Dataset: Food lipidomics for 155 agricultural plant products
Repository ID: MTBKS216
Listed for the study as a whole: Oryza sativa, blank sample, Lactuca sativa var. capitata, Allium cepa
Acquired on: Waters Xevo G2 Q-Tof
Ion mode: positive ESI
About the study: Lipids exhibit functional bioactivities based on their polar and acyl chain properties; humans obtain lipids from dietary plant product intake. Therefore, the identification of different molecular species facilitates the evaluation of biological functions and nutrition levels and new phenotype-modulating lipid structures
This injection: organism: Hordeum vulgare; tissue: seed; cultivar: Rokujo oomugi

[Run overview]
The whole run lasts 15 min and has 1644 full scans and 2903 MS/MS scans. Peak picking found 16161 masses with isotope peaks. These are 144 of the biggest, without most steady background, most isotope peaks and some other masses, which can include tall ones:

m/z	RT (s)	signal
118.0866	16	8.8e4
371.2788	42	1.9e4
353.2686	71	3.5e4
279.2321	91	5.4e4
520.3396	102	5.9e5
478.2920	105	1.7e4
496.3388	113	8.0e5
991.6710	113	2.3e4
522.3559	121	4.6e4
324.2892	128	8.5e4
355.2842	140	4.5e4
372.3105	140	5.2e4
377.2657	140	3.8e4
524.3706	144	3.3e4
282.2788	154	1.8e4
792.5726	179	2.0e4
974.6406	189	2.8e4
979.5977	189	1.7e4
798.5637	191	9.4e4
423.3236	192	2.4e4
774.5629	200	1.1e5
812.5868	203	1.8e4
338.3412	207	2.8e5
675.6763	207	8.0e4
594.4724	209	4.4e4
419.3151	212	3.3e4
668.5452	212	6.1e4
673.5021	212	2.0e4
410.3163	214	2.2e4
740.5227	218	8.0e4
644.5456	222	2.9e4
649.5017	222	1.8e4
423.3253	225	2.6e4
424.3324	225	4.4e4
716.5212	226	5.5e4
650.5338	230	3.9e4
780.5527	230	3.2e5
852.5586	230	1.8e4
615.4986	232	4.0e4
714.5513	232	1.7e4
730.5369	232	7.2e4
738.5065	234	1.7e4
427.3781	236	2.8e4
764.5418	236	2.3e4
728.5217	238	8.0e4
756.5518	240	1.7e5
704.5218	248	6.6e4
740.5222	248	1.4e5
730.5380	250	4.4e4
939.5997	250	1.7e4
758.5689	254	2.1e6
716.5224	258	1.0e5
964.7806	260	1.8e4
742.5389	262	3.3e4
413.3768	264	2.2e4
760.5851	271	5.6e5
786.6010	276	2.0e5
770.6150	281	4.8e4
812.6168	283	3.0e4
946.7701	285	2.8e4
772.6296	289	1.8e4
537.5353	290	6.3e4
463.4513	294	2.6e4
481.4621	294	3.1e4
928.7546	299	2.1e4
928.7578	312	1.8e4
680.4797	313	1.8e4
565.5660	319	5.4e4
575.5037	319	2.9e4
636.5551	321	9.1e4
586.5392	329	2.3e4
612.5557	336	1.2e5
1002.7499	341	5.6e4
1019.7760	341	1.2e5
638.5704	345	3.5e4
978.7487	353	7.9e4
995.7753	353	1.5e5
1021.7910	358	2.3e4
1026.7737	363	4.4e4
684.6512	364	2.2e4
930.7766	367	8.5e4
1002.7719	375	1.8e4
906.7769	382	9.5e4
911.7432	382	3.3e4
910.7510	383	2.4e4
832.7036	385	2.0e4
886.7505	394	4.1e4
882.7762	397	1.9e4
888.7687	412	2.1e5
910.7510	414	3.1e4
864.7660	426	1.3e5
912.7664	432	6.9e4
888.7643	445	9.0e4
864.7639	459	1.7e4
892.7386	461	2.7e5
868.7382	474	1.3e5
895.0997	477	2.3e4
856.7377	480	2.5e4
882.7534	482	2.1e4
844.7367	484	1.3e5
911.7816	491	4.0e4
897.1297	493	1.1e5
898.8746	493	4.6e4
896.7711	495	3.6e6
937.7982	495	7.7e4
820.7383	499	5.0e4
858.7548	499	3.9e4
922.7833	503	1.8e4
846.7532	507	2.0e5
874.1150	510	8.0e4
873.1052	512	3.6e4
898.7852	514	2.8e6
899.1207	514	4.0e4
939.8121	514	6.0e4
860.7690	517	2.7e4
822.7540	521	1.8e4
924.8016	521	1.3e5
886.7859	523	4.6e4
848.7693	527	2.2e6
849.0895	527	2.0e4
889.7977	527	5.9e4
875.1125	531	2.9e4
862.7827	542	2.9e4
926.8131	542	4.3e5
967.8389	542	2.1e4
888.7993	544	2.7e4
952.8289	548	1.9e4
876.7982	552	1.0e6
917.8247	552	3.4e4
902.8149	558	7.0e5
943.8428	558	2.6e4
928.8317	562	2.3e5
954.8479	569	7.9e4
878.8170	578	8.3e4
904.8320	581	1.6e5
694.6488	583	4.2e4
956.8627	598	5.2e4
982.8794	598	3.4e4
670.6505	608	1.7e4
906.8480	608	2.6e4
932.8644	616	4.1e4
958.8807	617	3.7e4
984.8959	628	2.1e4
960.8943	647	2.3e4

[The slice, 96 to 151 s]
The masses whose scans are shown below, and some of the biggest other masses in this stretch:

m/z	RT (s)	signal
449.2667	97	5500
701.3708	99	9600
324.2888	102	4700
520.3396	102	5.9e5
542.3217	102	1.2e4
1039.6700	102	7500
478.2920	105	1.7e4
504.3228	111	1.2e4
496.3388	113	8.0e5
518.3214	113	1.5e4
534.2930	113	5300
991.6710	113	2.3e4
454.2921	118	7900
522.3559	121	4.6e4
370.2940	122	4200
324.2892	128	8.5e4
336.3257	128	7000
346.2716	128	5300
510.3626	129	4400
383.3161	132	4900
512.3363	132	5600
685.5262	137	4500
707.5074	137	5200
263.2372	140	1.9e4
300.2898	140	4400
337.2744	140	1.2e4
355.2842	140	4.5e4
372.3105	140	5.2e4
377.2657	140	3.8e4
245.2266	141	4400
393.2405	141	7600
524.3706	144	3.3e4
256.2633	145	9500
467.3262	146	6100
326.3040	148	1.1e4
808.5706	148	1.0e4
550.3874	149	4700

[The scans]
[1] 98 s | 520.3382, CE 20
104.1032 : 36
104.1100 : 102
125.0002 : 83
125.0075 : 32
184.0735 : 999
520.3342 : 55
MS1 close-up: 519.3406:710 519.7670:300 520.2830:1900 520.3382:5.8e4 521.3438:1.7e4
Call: Likely formula C26H50NO7P ([M+H]+, ion C26H51NO7P+). Likely class: Glycerophospholipids.
Peak assignments: 125.0002 C2H6O4P+; 184.0735 C5H15NO4P+; 520.3342 C26H51NO7P+ (precursor)

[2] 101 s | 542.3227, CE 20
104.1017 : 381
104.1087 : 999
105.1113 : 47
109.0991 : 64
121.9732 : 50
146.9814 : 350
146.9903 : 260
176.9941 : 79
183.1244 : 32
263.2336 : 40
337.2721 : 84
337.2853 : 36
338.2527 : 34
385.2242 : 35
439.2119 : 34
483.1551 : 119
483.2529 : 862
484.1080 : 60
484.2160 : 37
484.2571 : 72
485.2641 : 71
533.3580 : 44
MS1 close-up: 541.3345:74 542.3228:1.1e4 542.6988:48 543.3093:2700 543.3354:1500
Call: Comes out with scan 1, and together they fit one molecule, C26H50NO7P, as [M+H]+ there and [M+Na]+ here. Going by this scan only: Tentative composition C28H49NO7P+. A better scan would help confirm this. Some main peaks are unassigned, so the spectrum may be mixed.

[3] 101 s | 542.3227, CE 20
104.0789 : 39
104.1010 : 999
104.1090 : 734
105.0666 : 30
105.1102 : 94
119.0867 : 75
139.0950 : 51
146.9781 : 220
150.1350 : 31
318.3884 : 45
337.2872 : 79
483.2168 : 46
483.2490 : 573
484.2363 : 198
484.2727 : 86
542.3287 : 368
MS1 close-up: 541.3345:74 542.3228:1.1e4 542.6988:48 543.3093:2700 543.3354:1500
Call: Elutes with scan 1, and together they fit one molecule, C26H50NO7P, as [M+H]+ there and [M+Na]+ here. From this scan alone: Tentative composition C28H49NO7P+. A better scan would help confirm this. Some main peaks are unassigned, so the spectrum may be mixed.

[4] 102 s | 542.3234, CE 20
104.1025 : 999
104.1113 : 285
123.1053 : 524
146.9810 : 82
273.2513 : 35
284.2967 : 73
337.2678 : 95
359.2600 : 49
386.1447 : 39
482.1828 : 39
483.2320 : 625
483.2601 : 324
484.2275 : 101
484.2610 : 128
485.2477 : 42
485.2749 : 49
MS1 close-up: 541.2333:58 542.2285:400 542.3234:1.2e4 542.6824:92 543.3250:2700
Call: Elutes with scan 1, and the two masses fit one molecule, C26H50NO7P, as [M+H]+ there and [M+Na]+ here. So this ion is probably C26H50NNaO7P+.

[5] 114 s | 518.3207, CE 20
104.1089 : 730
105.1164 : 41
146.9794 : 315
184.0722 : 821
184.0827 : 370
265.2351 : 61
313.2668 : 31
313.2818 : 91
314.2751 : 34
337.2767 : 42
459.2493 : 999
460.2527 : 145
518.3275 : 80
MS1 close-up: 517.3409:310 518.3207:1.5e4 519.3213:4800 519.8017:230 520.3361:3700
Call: Likely the lipid LPC 16:0 (C24H50NO7P, [M+Na]+).
Peak assignments: 459.2493 C21H41NaO7P+ (C3H9N lost); 518.3275 C24H50NNaO7P+ (precursor)

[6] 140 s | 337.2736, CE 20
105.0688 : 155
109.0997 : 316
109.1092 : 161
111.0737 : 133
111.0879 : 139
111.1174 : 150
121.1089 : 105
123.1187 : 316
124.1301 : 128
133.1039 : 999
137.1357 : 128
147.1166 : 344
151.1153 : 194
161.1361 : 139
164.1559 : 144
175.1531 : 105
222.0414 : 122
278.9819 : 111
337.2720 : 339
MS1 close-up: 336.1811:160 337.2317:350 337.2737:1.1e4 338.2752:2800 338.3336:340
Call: Tentative composition C21H37O3+. Some main peaks are unassigned, so the spectrum may be mixed.

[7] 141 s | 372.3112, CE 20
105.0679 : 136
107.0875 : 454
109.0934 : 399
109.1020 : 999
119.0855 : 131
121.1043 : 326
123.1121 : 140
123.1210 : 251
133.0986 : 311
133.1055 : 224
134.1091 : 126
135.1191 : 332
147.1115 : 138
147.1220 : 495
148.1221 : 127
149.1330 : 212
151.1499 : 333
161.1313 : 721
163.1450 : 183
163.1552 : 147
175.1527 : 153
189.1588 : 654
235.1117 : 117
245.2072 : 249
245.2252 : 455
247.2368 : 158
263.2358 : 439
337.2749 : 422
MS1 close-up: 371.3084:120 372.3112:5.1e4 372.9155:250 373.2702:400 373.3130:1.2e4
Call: Composition C21H42NO4+; not identified further. Some main peaks are unassigned, so the spectrum may be mixed.

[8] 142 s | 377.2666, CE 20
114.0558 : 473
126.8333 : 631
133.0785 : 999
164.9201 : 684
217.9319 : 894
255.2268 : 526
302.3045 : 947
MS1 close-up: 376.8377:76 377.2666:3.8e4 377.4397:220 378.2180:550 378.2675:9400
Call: Appears at about the same time as scan 7, and together they fit one molecule, C21H38O4, as [M+NH4]+ there and [M+Na]+ here. That would make the ion C21H38NaO4+.

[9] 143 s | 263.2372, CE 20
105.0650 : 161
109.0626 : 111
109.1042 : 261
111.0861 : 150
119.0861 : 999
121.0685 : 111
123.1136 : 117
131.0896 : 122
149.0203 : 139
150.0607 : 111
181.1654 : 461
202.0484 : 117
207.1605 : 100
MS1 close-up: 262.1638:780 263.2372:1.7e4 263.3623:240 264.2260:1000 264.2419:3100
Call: Appears at about the same time as scan 7, whose fragments include this mass, so it may be a piece formed before the scan. Going by this scan only: Tentative composition C18H31O+. Possibly formed in the source. Some main peaks are unassigned, so the spectrum may be mixed.

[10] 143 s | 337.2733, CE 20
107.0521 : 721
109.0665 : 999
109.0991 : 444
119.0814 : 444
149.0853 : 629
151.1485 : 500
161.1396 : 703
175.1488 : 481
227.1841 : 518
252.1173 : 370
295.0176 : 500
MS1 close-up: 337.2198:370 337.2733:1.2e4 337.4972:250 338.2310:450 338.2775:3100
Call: Comes out with scan 7, and together they fit one molecule, C21H38O4, as [M+NH4]+ there and [M+H-H2O]+ here. So this ion is probably C21H37O3+.

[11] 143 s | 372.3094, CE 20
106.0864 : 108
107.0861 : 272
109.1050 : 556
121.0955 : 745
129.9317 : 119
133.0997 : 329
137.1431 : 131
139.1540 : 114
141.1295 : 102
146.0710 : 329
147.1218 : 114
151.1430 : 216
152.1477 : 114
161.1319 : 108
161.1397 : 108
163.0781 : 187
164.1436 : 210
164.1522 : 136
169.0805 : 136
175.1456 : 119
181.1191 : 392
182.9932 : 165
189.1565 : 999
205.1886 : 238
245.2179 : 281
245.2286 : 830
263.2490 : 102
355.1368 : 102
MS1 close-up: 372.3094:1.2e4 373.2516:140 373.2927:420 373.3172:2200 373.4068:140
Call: Tentative composition C21H42NO4+. Another ion of the same compound would help confirm this. Some main peaks are unassigned, so the spectrum may be mixed.

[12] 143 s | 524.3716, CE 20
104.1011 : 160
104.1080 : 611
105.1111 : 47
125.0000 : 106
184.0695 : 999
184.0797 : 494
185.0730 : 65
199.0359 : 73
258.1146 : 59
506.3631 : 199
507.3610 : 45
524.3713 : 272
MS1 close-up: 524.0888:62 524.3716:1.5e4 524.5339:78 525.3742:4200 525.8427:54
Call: Composition C26H55NO7P+; not identified further.

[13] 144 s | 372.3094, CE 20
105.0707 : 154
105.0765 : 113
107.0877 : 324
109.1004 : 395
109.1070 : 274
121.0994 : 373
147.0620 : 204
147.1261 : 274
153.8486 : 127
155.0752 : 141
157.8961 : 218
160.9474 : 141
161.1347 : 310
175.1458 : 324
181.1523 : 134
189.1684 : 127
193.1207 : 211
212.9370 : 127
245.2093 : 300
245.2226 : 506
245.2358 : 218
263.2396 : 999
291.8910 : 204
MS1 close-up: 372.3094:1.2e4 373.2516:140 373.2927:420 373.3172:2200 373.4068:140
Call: Tentative composition C21H42NO4+. Some main peaks are unassigned, so the spectrum may be mixed.

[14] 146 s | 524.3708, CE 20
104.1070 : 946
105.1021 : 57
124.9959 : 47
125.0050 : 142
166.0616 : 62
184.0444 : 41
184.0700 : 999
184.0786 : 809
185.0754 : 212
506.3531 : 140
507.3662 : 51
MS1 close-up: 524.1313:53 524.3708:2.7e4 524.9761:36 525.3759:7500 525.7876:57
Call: Composition C26H55NO7P+; not identified further.

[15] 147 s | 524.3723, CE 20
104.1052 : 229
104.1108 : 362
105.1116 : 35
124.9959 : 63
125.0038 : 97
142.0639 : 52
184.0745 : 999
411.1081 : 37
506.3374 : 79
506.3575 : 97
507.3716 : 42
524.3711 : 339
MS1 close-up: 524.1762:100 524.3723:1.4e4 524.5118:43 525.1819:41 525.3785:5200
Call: Composition C26H55NO7P+; not identified further. A better scan would help confirm this.
Peak assignments: 506.3575 C26H53NO6P+ (H2O lost); 524.3711 C26H55NO7P+ (precursor)

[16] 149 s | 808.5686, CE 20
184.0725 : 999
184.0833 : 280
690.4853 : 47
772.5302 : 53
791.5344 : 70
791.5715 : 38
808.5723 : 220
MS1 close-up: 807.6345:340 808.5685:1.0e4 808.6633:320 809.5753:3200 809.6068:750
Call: Tentative composition C42H83NO11P+.
Peak assignments: 184.0725 C5H15NO4P+; 690.4853 C40H69NO6P+; 808.5723 C42H83NO11P+ (precursor)
Structure candidates for C42H82NO11P [M+H]+, most likely first: CCCCCCCCCCCCCCCC(=O)OCC(COP(=O)([O-])OCC[N+](C)(C)C)OC(=O)CCCCCCCC1OOC(CCCCCCCC)O1 19%; none of these 81%

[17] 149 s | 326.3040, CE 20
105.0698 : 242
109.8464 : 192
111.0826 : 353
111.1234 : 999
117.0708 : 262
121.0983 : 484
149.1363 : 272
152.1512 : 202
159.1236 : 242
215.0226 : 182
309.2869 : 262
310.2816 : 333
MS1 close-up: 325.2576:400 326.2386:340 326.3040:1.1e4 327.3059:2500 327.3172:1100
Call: Composition C20H40NO2+; not identified further. A better scan would help confirm this. Some main peaks are unassigned, so the spectrum may be mixed.

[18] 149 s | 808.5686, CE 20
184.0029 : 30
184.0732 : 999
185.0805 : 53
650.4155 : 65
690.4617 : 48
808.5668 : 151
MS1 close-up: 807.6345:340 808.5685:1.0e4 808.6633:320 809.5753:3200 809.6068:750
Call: Likely formula C42H82NO11P ([M+H]+, ion C42H83NO11P+).
Peak assignments: 184.0732 C5H15NO4P+; 185.0805 C9H13O4+; 808.5668 C42H83NO11P+ (precursor)

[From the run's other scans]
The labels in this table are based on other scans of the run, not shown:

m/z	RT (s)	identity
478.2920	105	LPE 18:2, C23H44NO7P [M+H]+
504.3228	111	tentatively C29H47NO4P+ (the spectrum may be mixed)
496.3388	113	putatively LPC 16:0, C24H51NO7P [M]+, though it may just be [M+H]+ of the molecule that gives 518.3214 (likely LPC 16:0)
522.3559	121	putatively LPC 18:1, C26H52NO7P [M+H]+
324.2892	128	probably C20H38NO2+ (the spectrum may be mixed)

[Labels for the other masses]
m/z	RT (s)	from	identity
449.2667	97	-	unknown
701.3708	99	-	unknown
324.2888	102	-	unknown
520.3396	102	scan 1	probably C26H50NO7P [M+H]+
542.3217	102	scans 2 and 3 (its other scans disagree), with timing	tentatively C28H49NO7P+ (the spectrum may be mixed), though it may just be [M+Na]+ of the molecule that gives 520.3396 (C26H50NO7P)
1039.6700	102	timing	probably [2M+H]+ of the molecule that gives 520.3396 (C26H50NO7P)
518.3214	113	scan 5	likely LPC 16:0, C24H50NO7P [M+Na]+
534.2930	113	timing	probably [M+K]+ of the molecule that gives 518.3214 (likely LPC 16:0)
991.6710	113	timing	probably [2M+H]+ of the molecule that gives 518.3214 (likely LPC 16:0)
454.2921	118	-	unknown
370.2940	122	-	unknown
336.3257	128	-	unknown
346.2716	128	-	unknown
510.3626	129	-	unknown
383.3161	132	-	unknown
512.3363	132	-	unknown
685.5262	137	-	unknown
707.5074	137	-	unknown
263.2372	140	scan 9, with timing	C18H31O+, probably an in-source fragment of the molecule that gives 372.3105 (C21H38O4)
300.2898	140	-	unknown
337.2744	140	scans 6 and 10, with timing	probably [M+H-H2O]+ of the molecule that gives 372.3105 (C21H38O4)
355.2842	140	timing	probably [M+H]+ of the molecule that gives 372.3105 (C21H38O4)
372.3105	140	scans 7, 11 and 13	probably C21H42NO4+ (the spectrum may be mixed), which with 355.2842, 377.2657, 337.2744 and 263.2372 fits [M+NH4]+ of C21H38O4
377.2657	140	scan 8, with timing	probably [M+Na]+ of the molecule that gives 372.3105 (C21H38O4)
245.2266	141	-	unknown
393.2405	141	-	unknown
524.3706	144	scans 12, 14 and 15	probably C26H55NO7P+
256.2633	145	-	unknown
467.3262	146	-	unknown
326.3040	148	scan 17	probably C20H40NO2+ (the spectrum may be mixed)
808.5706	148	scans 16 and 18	probably C42H82NO11P [M+H]+
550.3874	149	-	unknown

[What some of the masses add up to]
- At 102 s, 2 masses probably come from one molecule, C26H50NO7P: 520.3396 [M+H]+ and 1039.6700 [2M+H]+.
- At 113 s, 3 masses probably come from one molecule, likely LPC 16:0 (C24H50NO7P): 518.3214 [M+Na]+, 534.2930 [M+K]+ and 991.6710 [2M+H]+.
- At 140 s, 5 masses probably come from one molecule, C21H38O4: 372.3105 [M+NH4]+, 355.2842 [M+H]+, 377.2657 [M+Na]+, 337.2744 [M+H-H2O]+ and 263.2372 fragment.